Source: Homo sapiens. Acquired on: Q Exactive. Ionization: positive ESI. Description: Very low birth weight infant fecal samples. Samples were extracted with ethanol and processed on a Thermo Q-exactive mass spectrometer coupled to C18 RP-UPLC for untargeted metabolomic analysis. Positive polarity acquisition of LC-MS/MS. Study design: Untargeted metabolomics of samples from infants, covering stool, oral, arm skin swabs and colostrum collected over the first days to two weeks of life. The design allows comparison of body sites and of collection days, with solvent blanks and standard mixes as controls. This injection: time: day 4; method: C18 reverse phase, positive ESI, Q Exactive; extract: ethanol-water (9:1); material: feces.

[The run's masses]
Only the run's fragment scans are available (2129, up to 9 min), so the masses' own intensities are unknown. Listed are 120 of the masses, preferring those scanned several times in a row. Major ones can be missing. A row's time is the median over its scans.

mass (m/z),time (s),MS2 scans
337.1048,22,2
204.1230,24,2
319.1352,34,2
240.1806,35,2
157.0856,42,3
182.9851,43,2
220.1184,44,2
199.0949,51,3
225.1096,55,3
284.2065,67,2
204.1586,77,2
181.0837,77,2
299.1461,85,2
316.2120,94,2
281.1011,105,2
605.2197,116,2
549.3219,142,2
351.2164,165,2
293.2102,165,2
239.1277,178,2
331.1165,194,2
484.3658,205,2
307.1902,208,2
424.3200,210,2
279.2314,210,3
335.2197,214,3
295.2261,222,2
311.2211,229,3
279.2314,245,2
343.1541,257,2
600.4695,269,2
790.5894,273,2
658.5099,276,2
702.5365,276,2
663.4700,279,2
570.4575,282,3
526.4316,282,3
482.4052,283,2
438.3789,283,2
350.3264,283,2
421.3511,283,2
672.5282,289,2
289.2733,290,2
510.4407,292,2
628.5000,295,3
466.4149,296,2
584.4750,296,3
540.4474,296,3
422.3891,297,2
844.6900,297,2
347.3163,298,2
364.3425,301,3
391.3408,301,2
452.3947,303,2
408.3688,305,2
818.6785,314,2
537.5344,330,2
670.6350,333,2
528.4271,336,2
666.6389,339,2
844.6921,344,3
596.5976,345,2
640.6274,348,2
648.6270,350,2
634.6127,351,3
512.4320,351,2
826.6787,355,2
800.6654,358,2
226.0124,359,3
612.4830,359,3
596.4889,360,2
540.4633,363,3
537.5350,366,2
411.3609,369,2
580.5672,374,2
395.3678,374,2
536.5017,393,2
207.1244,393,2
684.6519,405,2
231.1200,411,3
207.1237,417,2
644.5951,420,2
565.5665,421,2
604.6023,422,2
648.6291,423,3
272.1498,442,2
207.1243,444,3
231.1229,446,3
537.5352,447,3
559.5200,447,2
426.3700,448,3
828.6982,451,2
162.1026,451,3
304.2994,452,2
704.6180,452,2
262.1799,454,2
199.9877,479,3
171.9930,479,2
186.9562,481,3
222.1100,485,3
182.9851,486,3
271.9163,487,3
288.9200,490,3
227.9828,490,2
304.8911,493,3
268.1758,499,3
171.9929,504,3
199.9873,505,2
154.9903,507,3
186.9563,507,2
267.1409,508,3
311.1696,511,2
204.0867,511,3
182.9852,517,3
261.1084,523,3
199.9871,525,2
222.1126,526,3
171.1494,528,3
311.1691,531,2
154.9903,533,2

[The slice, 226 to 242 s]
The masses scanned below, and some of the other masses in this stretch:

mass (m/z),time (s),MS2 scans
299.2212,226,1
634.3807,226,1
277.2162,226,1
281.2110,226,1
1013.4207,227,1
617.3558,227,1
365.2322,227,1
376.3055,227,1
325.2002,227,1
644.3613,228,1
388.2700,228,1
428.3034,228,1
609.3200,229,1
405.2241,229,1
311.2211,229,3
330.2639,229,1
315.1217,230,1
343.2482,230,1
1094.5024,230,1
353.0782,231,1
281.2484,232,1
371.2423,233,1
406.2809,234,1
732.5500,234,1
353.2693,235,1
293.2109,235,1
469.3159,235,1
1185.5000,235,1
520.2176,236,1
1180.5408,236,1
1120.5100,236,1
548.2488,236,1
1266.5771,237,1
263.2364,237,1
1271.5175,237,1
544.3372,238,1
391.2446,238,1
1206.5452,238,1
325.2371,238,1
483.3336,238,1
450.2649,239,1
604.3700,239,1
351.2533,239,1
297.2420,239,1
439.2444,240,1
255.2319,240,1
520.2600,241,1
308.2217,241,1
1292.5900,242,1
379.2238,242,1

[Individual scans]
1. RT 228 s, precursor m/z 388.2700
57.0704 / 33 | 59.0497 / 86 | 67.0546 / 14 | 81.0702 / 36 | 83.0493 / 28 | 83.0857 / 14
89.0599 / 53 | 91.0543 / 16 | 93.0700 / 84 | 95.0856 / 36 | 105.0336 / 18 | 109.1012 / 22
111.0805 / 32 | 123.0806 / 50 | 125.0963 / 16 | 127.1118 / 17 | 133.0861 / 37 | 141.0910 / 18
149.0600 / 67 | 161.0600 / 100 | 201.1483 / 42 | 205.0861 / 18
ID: C20H38NO6+; most likely C20H34O6 as [M+NH4]+. No structure assigned.
Peak assignments: m/z 205.0861 C12H13O3+ | m/z 201.1483 C11H21O3+ | m/z 161.0600 C10H9O2+ | m/z 149.0600 C9H9O2+ | m/z 141.0910 C8H13O2+ | m/z 133.0861 C6H13O3+ | m/z 127.1118 C8H15O+ | m/z 125.0963 C8H13O+ | m/z 123.0806 C8H11O+ | m/z 111.0805 C7H11O+ | m/z 109.1012 C8H13+ | m/z 105.0336 C7H5O+ | m/z 95.0856 C7H11+ | m/z 93.0700 C7H9+ | m/z 91.0543 C7H7+ | m/z 89.0599 C4H9O2+ | m/z 83.0857 C6H11+ | m/z 83.0493 C5H7O+ | m/z 81.0702 C6H9+ | m/z 67.0546 C5H7+ | m/z 59.0497 C3H7O+ | m/z 57.0704 C4H9+

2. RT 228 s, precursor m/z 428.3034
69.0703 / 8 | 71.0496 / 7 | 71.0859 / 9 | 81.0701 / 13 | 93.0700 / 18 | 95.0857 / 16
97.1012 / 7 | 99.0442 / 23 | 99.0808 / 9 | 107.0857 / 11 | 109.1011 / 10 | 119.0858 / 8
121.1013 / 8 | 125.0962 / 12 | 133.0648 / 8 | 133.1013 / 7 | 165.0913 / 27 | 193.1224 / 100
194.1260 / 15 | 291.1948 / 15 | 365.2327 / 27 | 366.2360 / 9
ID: Tentative composition C23H42NO6+. This scan alone may not settle the call.
Peak assignments: m/z 365.2327 C21H33O5+ | m/z 193.1224 C12H17O2+ | m/z 165.0913 C10H13O2+ | m/z 133.1013 C10H13+ | m/z 133.0648 C9H9O+ | m/z 125.0962 C8H13O+ | m/z 121.1013 C9H13+ | m/z 119.0858 C9H11+ | m/z 109.1011 C8H13+ | m/z 107.0857 C8H11+ | m/z 99.0808 C6H11O+ | m/z 99.0442 C5H7O2+ | m/z 97.1012 C7H13+ | m/z 95.0857 C7H11+ | m/z 93.0700 C7H9+ | m/z 81.0701 C6H9+ | m/z 71.0859 C5H11+ | m/z 71.0496 C4H7O+ | m/z 69.0703 C5H9+

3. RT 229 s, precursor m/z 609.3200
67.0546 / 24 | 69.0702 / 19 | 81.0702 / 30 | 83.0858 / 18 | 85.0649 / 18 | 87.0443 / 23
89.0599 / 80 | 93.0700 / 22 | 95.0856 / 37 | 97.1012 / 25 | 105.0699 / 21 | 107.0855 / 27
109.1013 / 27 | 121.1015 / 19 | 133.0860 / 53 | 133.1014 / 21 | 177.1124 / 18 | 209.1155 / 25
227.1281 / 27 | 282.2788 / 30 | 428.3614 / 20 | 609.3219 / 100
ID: Tentative composition C30H50NaO11+.
Peak assignments: m/z 609.3219 C30H50NaO11+ precursor | m/z 227.1281 C12H19O4+ | m/z 209.1155 C10H18NaO3+ | m/z 177.1124 C8H17O4+ | m/z 133.1014 C10H13+ | m/z 133.0860 C6H13O3+ | m/z 121.1015 C9H13+ | m/z 109.1013 C8H13+ | m/z 107.0855 C8H11+ | m/z 105.0699 C8H9+ | m/z 97.1012 C7H13+ | m/z 95.0856 C7H11+ | m/z 93.0700 C7H9+ | m/z 89.0599 C4H9O2+ | m/z 87.0443 C4H7O2+ | m/z 85.0649 C5H9O+ | m/z 83.0858 C6H11+ | m/z 81.0702 C6H9+ | m/z 69.0702 C5H9+ | m/z 67.0546 C5H7+

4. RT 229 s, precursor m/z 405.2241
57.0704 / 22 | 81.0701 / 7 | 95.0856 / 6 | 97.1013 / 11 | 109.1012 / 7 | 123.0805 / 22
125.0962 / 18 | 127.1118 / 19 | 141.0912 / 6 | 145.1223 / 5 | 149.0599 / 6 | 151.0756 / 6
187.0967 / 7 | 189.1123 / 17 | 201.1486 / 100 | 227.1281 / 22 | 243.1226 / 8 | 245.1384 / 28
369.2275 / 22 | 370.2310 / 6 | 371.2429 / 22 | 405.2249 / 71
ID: Tentative composition C21H34NaO6+. Another ion of the same compound would help confirm this.
Peak assignments: m/z 405.2249 C21H34NaO6+ precursor | m/z 245.1384 C12H21O5+ | m/z 243.1226 C12H19O5+ | m/z 227.1281 C12H19O4+ | m/z 201.1486 C11H21O3+ | m/z 189.1123 C9H17O4+ | m/z 187.0967 C9H15O4+ | m/z 151.0756 C9H11O2+ | m/z 149.0599 C9H9O2+ | m/z 145.1223 C8H17O2+ | m/z 141.0912 C8H13O2+ | m/z 127.1118 C8H15O+ | m/z 125.0962 C8H13O+ | m/z 123.0805 C8H11O+ | m/z 109.1012 C8H13+ | m/z 97.1013 C7H13+ | m/z 95.0856 C7H11+ | m/z 81.0701 C6H9+ | m/z 57.0704 C4H9+

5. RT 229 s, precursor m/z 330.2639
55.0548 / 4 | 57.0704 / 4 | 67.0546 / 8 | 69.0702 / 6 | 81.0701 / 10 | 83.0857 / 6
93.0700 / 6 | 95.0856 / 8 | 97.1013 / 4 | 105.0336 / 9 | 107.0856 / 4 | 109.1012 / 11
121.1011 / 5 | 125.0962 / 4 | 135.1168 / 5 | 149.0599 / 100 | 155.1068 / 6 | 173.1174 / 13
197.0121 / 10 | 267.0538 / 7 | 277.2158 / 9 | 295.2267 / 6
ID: C18H36NO4+; most likely C18H32O4 as [M+NH4]+. No structure assigned.
Peak assignments: m/z 295.2267 C18H31O3+ (H2O + NH3 lost) | m/z 277.2158 C18H29O2+ (2 H2O + NH3 lost) | m/z 173.1174 C9H17O3+ | m/z 155.1068 C9H15O2+ | m/z 149.0599 C9H9O2+ | m/z 135.1168 C10H15+ | m/z 125.0962 C8H13O+ | m/z 121.1011 C9H13+ | m/z 109.1012 C8H13+ | m/z 105.0336 C7H5O+ | m/z 97.1013 C7H13+ | m/z 95.0856 C7H11+ | m/z 93.0700 C7H9+ | m/z 83.0857 C6H11+ | m/z 81.0701 C6H9+ | m/z 69.0702 C5H9+ | m/z 67.0546 C5H7+

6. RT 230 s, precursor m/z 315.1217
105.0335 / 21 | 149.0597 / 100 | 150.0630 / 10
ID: [M+H]+ of C18H18O5, probably Diethylene glycol dibenzoate, O=C(OCCOCCOC(=O)c1ccccc1)c1ccccc1.
Candidates for C18H18O5 [M+H]+, with the chance of each: Diethylene glycol dibenzoate, O=C(OCCOCCOC(=O)c1ccccc1)c1ccccc1: 0.84 | something else: 0.16
Peak assignments: m/z 149.0597 C9H9O2+ | m/z 105.0335 C7H5O+ benzoyl

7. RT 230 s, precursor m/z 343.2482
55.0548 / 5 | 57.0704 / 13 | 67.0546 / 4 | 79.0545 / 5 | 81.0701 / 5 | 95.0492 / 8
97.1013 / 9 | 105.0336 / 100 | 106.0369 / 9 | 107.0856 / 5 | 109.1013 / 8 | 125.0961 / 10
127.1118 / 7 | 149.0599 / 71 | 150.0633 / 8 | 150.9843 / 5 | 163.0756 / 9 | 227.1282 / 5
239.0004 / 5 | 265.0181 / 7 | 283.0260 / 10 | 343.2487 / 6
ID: C19H35O5+; most likely C19H34O5 as [M+H]+. No structure assigned. This scan alone may not settle the call.
Peak assignments: m/z 343.2487 C19H35O5+ precursor | m/z 227.1282 C12H19O4+ | m/z 163.0756 C10H11O2+ | m/z 149.0599 C9H9O2+ | m/z 127.1118 C8H15O+ | m/z 125.0961 C8H13O+ | m/z 109.1013 C8H13+ | m/z 107.0856 C8H11+ | m/z 105.0336 C7H5O+ | m/z 97.1013 C7H13+ | m/z 95.0492 C6H7O+ | m/z 81.0701 C6H9+ | m/z 79.0545 C6H7+ | m/z 67.0546 C5H7+ | m/z 57.0704 C4H9+ | m/z 55.0548 C4H7+

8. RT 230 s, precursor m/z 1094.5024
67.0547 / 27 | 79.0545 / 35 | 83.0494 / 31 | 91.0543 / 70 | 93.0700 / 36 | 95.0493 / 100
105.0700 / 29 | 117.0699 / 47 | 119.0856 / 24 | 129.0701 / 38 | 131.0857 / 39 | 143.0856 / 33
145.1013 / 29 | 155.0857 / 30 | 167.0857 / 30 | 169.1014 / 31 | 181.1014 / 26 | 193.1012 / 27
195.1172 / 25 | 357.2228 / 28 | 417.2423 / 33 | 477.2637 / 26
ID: Small ions: 169.1014 C13H13+, 155.0857 C12H11+, 145.1013 C11H13+, 143.0856 C11H11+, 131.0857 C10H11+, 129.0701 C10H9+, 119.0856 C9H11+, 117.0699 C9H9+, 105.0700 C8H9+, 93.0700 C7H9+, 91.0543 C7H7+, 79.0545 C6H7+, 67.0547 C5H7+. Often a marker: 91.0543 (benzyl or tropylium); isomers are possible.

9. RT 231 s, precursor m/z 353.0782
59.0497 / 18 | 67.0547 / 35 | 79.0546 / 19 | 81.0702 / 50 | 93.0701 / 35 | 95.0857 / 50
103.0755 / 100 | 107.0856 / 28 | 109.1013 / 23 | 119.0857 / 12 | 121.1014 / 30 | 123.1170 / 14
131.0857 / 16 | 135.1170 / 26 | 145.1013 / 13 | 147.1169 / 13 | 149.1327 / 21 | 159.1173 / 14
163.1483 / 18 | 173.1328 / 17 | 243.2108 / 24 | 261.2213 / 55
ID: Comes out with scan 6, and together they fit one molecule, C18H18O5, as [M+H]+ there and [M+K]+ here. [M+K]+ of C18H18O5; best candidate, uncertain: Diethylene glycol dibenzoate, O=C(OCCOCCOC(=O)c1ccccc1)c1ccccc1. Another ion of the same compound would help confirm this.
Peak assignments: m/z 159.1173 C12H15+ | m/z 147.1169 C11H15+ | m/z 145.1013 C11H13+ | m/z 135.1170 C10H15+ | m/z 131.0857 C10H11+ | m/z 121.1014 C9H13+ | m/z 119.0857 C9H11+ | m/z 109.1013 C8H13+ | m/z 107.0856 C8H11+ | m/z 103.0755 C5H11O2+ | m/z 95.0857 C7H11+ | m/z 93.0701 C7H9+ | m/z 81.0702 C6H9+ | m/z 79.0546 C6H7+ | m/z 67.0547 C5H7+ | m/z 59.0497 C3H7O+

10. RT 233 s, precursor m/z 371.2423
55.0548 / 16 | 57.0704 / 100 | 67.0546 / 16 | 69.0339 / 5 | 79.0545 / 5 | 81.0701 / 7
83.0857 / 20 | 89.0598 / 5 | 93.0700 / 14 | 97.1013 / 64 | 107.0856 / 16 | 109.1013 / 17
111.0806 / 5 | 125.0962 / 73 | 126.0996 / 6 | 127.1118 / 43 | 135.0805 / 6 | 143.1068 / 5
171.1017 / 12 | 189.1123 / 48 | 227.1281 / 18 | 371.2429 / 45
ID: Tentative composition C20H35O6+.
Peak assignments: m/z 371.2429 C20H35O6+ precursor | m/z 227.1281 C12H19O4+ | m/z 189.1123 C9H17O4+ | m/z 171.1017 C9H15O3+ | m/z 143.1068 C8H15O2+ | m/z 135.0805 C9H11O+ | m/z 127.1118 C8H15O+ | m/z 125.0962 C8H13O+ | m/z 111.0806 C7H11O+ | m/z 109.1013 C8H13+ | m/z 107.0856 C8H11+ | m/z 97.1013 C7H13+ | m/z 93.0700 C7H9+ | m/z 89.0598 C4H9O2+ | m/z 83.0857 C6H11+ | m/z 81.0701 C6H9+ | m/z 79.0545 C6H7+ | m/z 69.0339 C4H5O+ | m/z 67.0546 C5H7+ | m/z 57.0704 C4H9+ | m/z 55.0548 C4H7+

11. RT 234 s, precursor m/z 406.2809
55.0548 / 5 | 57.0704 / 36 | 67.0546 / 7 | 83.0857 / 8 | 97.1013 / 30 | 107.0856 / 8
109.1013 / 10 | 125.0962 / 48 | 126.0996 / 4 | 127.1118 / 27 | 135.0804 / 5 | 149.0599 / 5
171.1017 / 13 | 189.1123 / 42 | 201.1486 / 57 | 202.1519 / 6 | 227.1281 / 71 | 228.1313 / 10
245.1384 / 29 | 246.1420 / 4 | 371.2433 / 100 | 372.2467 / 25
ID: Tentative composition C20H40NO7+.
Peak assignments: m/z 371.2433 C20H35O6+ (H2O + NH3 lost) | m/z 245.1384 C12H21O5+ | m/z 201.1486 C11H21O3+ | m/z 189.1123 C9H17O4+ | m/z 171.1017 C9H15O3+ | m/z 149.0599 C9H9O2+ | m/z 135.0804 C9H11O+ | m/z 127.1118 C8H15O+ | m/z 125.0962 C8H13O+ | m/z 109.1013 C8H13+ | m/z 107.0856 C8H11+ | m/z 97.1013 C7H13+ | m/z 83.0857 C6H11+ | m/z 67.0546 C5H7+ | m/z 57.0704 C4H9+ | m/z 55.0548 C4H7+

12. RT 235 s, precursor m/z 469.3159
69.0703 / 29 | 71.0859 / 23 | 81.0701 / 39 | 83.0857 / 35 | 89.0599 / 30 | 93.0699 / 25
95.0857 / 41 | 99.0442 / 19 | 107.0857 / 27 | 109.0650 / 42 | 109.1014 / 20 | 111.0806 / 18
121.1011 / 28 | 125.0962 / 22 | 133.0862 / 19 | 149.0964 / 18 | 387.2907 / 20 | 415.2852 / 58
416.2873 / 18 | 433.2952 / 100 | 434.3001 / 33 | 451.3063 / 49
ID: Tentative composition C23H49O7S+. This scan alone may not settle the call.
Peak assignments: m/z 451.3063 C23H47O6S+ (H2O lost) | m/z 415.2852 C23H43O4S+ (3 H2O lost) | m/z 387.2907 C22H43O3S+ | m/z 149.0964 C10H13O+ | m/z 133.0862 C6H13O3+ | m/z 125.0962 C8H13O+ | m/z 121.1011 C9H13+ | m/z 111.0806 C7H11O+ | m/z 109.1014 C8H13+ | m/z 109.0650 C7H9O+ | m/z 107.0857 C8H11+ | m/z 99.0442 C5H7O2+ | m/z 95.0857 C7H11+ | m/z 93.0699 C7H9+ | m/z 89.0599 C4H9O2+ | m/z 83.0857 C6H11+ | m/z 81.0701 C6H9+ | m/z 71.0859 C5H11+ | m/z 69.0703 C5H9+

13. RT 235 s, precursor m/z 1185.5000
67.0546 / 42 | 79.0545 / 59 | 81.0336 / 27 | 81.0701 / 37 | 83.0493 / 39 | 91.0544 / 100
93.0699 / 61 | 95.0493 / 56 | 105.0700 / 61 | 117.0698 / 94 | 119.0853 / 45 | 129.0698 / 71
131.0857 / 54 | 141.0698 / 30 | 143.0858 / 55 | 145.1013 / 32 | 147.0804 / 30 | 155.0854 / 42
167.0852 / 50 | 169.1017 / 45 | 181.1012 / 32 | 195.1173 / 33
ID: Small ions: 169.1017 C13H13+, 155.0854 C12H11+, 145.1013 C11H13+, 143.0858 C11H11+, 141.0698 C11H9+, 131.0857 C10H11+, 129.0698 C10H9+, 119.0853 C9H11+, 117.0698 C9H9+, 105.0700 C8H9+, 93.0699 C7H9+, 91.0544 C7H7+, 81.0701 C6H9+, 79.0545 C6H7+, 67.0546 C5H7+. Often a marker: 91.0544 (benzyl or tropylium); isomers are possible.

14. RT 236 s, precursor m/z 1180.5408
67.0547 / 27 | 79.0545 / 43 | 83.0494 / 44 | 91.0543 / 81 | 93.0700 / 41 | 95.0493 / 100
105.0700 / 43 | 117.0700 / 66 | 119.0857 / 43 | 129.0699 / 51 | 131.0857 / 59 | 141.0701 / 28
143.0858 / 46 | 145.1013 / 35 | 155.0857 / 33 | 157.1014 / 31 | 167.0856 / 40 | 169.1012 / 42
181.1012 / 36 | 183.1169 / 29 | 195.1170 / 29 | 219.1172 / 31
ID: Small ions: 169.1012 C13H13+, 157.1014 C12H13+, 155.0857 C12H11+, 145.1013 C11H13+, 143.0858 C11H11+, 141.0701 C11H9+, 131.0857 C10H11+, 129.0699 C10H9+, 119.0857 C9H11+, 117.0700 C9H9+, 105.0700 C8H9+, 93.0700 C7H9+, 91.0543 C7H7+, 79.0545 C6H7+, 67.0547 C5H7+. Often a marker: 91.0543 (benzyl or tropylium); isomers are possible.

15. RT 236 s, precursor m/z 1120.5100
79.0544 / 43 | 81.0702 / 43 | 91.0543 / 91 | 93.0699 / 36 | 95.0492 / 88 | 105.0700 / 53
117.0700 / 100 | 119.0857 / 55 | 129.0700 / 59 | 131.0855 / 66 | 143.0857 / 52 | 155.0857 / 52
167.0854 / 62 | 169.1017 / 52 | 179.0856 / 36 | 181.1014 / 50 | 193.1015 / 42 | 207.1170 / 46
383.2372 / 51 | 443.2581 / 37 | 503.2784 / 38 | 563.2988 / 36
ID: Small ions: 169.1017 C13H13+, 155.0857 C12H11+, 143.0857 C11H11+, 131.0855 C10H11+, 129.0700 C10H9+, 119.0857 C9H11+, 117.0700 C9H9+, 105.0700 C8H9+, 93.0699 C7H9+, 91.0543 C7H7+, 81.0702 C6H9+, 79.0544 C6H7+. Often a marker: 91.0543 (benzyl or tropylium); isomers are possible.

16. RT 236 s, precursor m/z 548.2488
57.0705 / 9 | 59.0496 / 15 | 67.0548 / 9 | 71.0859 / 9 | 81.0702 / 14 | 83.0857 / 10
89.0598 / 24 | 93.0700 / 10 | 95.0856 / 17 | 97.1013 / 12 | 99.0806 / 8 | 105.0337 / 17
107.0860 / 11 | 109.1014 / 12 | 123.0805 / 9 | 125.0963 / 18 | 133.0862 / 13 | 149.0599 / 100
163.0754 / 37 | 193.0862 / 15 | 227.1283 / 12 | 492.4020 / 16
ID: Tentative composition C28H38NO10+.
Peak assignments: m/z 227.1283 C12H19O4+ | m/z 193.0862 C11H13O3+ | m/z 163.0754 C10H11O2+ | m/z 149.0599 C9H9O2+ | m/z 133.0862 C6H13O3+ | m/z 125.0963 C8H13O+ | m/z 123.0805 C8H11O+ | m/z 109.1014 C8H13+ | m/z 107.0860 C8H11+ | m/z 105.0337 C7H5O+ | m/z 99.0806 C6H11O+ | m/z 97.1013 C7H13+ | m/z 95.0856 C7H11+ | m/z 93.0700 C7H9+ | m/z 89.0598 C4H9O2+ | m/z 83.0857 C6H11+ | m/z 81.0702 C6H9+ | m/z 71.0859 C5H11+ | m/z 67.0548 C5H7+ | m/z 59.0496 C3H7O+ | m/z 57.0705 C4H9+

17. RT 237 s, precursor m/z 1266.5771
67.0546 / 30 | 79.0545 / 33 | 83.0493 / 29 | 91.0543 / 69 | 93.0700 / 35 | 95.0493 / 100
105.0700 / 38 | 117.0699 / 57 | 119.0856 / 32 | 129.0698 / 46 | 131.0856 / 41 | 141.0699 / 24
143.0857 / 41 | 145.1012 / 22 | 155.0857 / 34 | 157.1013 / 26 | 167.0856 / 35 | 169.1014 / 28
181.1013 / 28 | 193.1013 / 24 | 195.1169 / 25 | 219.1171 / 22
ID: Small ions: 169.1014 C13H13+, 157.1013 C12H13+, 155.0857 C12H11+, 145.1012 C11H13+, 143.0857 C11H11+, 141.0699 C11H9+, 131.0856 C10H11+, 129.0698 C10H9+, 119.0856 C9H11+, 117.0699 C9H9+, 105.0700 C8H9+, 93.0700 C7H9+, 91.0543 C7H7+, 79.0545 C6H7+, 67.0546 C5H7+. Often a marker: 91.0543 (benzyl or tropylium); isomers are possible.

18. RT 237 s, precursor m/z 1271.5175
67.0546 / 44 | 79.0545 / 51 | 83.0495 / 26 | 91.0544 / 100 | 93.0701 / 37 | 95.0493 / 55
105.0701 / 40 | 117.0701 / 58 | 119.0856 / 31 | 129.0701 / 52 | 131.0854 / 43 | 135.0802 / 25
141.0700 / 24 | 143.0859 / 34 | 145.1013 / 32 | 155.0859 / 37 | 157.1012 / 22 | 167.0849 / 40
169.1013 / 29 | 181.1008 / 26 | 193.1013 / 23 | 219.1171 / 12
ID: Small ions: 169.1013 C13H13+, 157.1012 C12H13+, 155.0859 C12H11+, 145.1013 C11H13+, 143.0859 C11H11+, 141.0700 C11H9+, 131.0854 C10H11+, 129.0701 C10H9+, 119.0856 C9H11+, 117.0701 C9H9+, 105.0701 C8H9+, 93.0701 C7H9+, 91.0544 C7H7+, 79.0545 C6H7+, 67.0546 C5H7+. Often a marker: 91.0544 (benzyl or tropylium); isomers are possible.

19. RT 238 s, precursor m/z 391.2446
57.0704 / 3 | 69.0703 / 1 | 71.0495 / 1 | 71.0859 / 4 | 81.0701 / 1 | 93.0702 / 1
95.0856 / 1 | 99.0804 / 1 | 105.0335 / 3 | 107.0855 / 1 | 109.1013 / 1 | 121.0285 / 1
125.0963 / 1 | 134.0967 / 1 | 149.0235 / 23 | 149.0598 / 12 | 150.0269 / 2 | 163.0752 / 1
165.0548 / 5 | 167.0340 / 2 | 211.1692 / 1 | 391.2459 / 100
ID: C21H36NaO5+; most likely C21H36O5 as [M+Na]+. No structure assigned. This scan alone may not settle the call.
Peak assignments: m/z 391.2459 C21H36NaO5+ precursor | m/z 167.0340 C8H7O4+ | m/z 165.0548 C9H9O3+ | m/z 163.0752 C10H11O2+ | m/z 149.0598 C9H9O2+ | m/z 149.0235 C8H5O3+ | m/z 125.0963 C8H13O+ | m/z 121.0285 C7H5O2+ | m/z 109.1013 C8H13+ | m/z 107.0855 C8H11+ | m/z 105.0335 C7H5O+ | m/z 95.0856 C7H11+ | m/z 81.0701 C6H9+ | m/z 71.0859 C5H11+ | m/z 57.0704 C4H9+

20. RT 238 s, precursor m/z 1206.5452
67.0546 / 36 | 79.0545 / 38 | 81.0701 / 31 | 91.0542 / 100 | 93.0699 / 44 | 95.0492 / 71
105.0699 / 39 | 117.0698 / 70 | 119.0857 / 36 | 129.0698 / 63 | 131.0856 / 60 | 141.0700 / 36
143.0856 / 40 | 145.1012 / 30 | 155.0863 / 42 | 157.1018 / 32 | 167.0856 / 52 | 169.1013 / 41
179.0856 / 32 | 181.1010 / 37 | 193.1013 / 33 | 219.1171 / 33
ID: Small ions: 169.1013 C13H13+, 157.1018 C12H13+, 155.0863 C12H11+, 145.1012 C11H13+, 143.0856 C11H11+, 141.0700 C11H9+, 131.0856 C10H11+, 129.0698 C10H9+, 119.0857 C9H11+, 117.0698 C9H9+, 105.0699 C8H9+, 93.0699 C7H9+, 91.0542 C7H7+, 81.0701 C6H9+, 79.0545 C6H7+, 67.0546 C5H7+. Often a marker: 91.0542 (benzyl or tropylium); isomers are possible.

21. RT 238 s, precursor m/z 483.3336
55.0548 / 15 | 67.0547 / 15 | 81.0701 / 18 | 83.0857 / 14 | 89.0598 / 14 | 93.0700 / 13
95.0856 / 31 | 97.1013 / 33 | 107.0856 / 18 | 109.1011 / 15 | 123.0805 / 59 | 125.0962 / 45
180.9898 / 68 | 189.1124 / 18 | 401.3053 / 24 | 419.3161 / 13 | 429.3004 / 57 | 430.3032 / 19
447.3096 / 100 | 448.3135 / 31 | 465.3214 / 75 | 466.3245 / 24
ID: Tentative composition C27H47O7+. This scan alone may not settle the call.
Peak assignments: m/z 465.3214 C27H45O6+ (H2O lost) | m/z 447.3096 C27H43O5+ (2 H2O lost) | m/z 429.3004 C27H41O4+ (3 H2O lost) | m/z 419.3161 C26H43O4+ (CH2O2 + H2O lost) | m/z 401.3053 C26H41O3+ | m/z 189.1124 C9H17O4+ | m/z 125.0962 C8H13O+ | m/z 123.0805 C8H11O+ | m/z 109.1011 C8H13+ | m/z 107.0856 C8H11+ | m/z 97.1013 C7H13+ | m/z 95.0856 C7H11+ | m/z 93.0700 C7H9+ | m/z 83.0857 C6H11+ | m/z 81.0701 C6H9+ | m/z 67.0547 C5H7+ | m/z 55.0548 C4H7+

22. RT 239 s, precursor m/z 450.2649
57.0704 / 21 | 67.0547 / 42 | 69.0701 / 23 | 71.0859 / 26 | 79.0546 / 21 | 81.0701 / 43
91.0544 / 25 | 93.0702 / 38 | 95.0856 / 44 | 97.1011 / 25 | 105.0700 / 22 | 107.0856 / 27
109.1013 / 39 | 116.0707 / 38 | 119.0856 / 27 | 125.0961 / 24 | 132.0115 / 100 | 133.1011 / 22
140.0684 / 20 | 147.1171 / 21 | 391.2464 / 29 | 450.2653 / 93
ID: Ranked ion formulas (unconfirmed): C25H40NO4S+ 0.25. Small ions: 147.1171 C11H15+, 133.1011 C10H13+, 119.0856 C9H11+, 116.0707 C5H10NO2+, 109.1013 C8H13+, 107.0856 C8H11+, 105.0700 C8H9+, 97.1011 C7H13+, 95.0856 C7H11+, 93.0702 C7H9+, 91.0544 C7H7+, 81.0701 C6H9+, 79.0546 C6H7+, 71.0859 C5H11+, 69.0701 C5H9+, 67.0547 C5H7+, 57.0704 C4H9+. Often a marker: 91.0544 (benzyl or tropylium); isomers are possible.

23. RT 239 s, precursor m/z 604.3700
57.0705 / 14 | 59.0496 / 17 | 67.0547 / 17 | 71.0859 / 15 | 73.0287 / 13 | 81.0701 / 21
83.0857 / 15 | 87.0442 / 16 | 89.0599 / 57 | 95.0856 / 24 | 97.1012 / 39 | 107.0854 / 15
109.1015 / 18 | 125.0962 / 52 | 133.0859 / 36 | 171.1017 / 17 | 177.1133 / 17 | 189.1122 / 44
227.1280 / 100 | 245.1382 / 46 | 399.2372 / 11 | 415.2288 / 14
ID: Tentative composition C30H54NO11+.
Peak assignments: m/z 399.2372 C21H35O7+ | m/z 245.1382 C12H21O5+ | m/z 227.1280 C12H19O4+ | m/z 189.1122 C9H17O4+ | m/z 177.1133 C8H17O4+ | m/z 171.1017 C9H15O3+ | m/z 133.0859 C6H13O3+ | m/z 125.0962 C8H13O+ | m/z 109.1015 C8H13+ | m/z 107.0854 C8H11+ | m/z 97.1012 C7H13+ | m/z 95.0856 C7H11+ | m/z 89.0599 C4H9O2+ | m/z 87.0442 C4H7O2+ | m/z 83.0857 C6H11+ | m/z 81.0701 C6H9+ | m/z 73.0287 C3H5O2+ | m/z 71.0859 C5H11+ | m/z 67.0547 C5H7+ | m/z 59.0496 C3H7O+ | m/z 57.0705 C4H9+

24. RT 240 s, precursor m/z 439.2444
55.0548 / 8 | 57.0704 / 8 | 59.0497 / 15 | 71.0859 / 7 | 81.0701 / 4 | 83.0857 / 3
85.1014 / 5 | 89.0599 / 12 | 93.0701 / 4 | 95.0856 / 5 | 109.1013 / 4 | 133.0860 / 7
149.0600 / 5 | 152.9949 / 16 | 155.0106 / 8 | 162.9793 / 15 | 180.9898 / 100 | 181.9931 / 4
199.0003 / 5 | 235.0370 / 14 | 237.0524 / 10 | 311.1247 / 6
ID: C20H40O8P+; most likely C20H39O8P as [M+H]+. No structure assigned.
Candidates for C20H39O8P [M+H]+, with the chance of each: CCCCOC(=O)C(CC(=O)OCCCCO)P(=O)(OCCCC)OCCCC (in silico): 0.12 | CCCCOC(=O)C(CC(=O)OCC(O)CC)P(=O)(OCCCC)OCCCC (in silico): 0.03 | something else: 0.85
Peak assignments: m/z 311.1247 C12H24O7P+ | m/z 237.0524 C8H14O6P+ | m/z 235.0370 C8H12O6P+ | m/z 199.0003 C4H8O7P+ | m/z 180.9898 C4H6O6P+ | m/z 162.9793 C4H4O5P+ | m/z 155.0106 C3H8O5P+ | m/z 152.9949 C3H6O5P+ | m/z 149.0600 C9H9O2+ | m/z 133.0860 C6H13O3+ | m/z 95.0856 C7H11+ | m/z 89.0599 C4H9O2+ | m/z 85.1014 C6H13+ | m/z 81.0701 C6H9+ | m/z 71.0859 C5H11+ | m/z 59.0497 C3H7O+ | m/z 57.0704 C4H9+ | m/z 55.0548 C4H7+

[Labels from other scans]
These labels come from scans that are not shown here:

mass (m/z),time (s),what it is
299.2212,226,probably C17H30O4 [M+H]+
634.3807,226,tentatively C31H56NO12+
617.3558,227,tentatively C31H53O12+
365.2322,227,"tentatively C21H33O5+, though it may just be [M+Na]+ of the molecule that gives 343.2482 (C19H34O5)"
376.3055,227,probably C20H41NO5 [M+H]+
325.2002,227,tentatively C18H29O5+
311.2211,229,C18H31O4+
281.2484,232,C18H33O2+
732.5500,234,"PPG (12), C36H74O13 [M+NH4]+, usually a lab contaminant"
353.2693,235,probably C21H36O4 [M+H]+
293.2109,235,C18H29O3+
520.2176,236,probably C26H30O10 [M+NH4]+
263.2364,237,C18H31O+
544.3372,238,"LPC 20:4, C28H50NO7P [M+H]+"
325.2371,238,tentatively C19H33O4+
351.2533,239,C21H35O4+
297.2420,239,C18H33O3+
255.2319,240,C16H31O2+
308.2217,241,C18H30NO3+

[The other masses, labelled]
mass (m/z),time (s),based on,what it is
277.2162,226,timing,probably [M+H-2H2O]+ of the molecule that gives 330.2639 (C18H32O4)
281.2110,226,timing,probably [M+H-H2O]+ of the molecule that gives 299.2212 (C17H30O4)
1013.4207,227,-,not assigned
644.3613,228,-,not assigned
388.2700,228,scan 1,probably C20H34O6 [M+NH4]+
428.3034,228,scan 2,tentatively C23H42NO6+
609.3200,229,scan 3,tentatively C30H50NaO11+
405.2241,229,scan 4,tentatively C21H34NaO6+
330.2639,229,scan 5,probably C18H32O4 [M+NH4]+
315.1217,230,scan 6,"likely Diethylene glycol dibenzoate, C18H18O5 [M+H]+, usually a lab contaminant"
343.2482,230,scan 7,probably C19H34O5 [M+H]+
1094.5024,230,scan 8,not assigned
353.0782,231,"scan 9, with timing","probably [M+K]+ of the molecule that gives 315.1217 (likely Diethylene glycol dibenzoate), usually a lab contaminant"
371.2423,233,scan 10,tentatively C20H35O6+
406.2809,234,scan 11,tentatively C20H40NO7+
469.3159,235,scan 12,tentatively C23H49O7S+
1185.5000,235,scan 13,not assigned
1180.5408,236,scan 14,not assigned
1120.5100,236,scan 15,not assigned
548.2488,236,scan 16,tentatively C28H38NO10+
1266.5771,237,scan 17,not assigned
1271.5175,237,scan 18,not assigned
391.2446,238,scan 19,probably C21H36O5 [M+Na]+
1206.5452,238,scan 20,not assigned
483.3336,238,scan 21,tentatively C27H47O7+
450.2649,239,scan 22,not assigned
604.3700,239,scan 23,tentatively C30H54NO11+
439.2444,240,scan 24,probably C20H39O8P [M+H]+
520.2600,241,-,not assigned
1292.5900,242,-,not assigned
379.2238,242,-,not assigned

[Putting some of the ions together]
- At 226 s, 2 masses probably come from one molecule, C17H30O4: 299.2212 [M+H]+ and 281.2110 [M+H-H2O]+.
- At 229 s, 2 masses probably come from one molecule, C18H32O4: 330.2639 [M+NH4]+ and 277.2162 [M+H-2H2O]+.
- At 230 s, 2 masses probably come from one molecule, likely Diethylene glycol dibenzoate (C18H18O5), usually a lab contaminant: 315.1217 [M+H]+ and 353.0782 [M+K]+.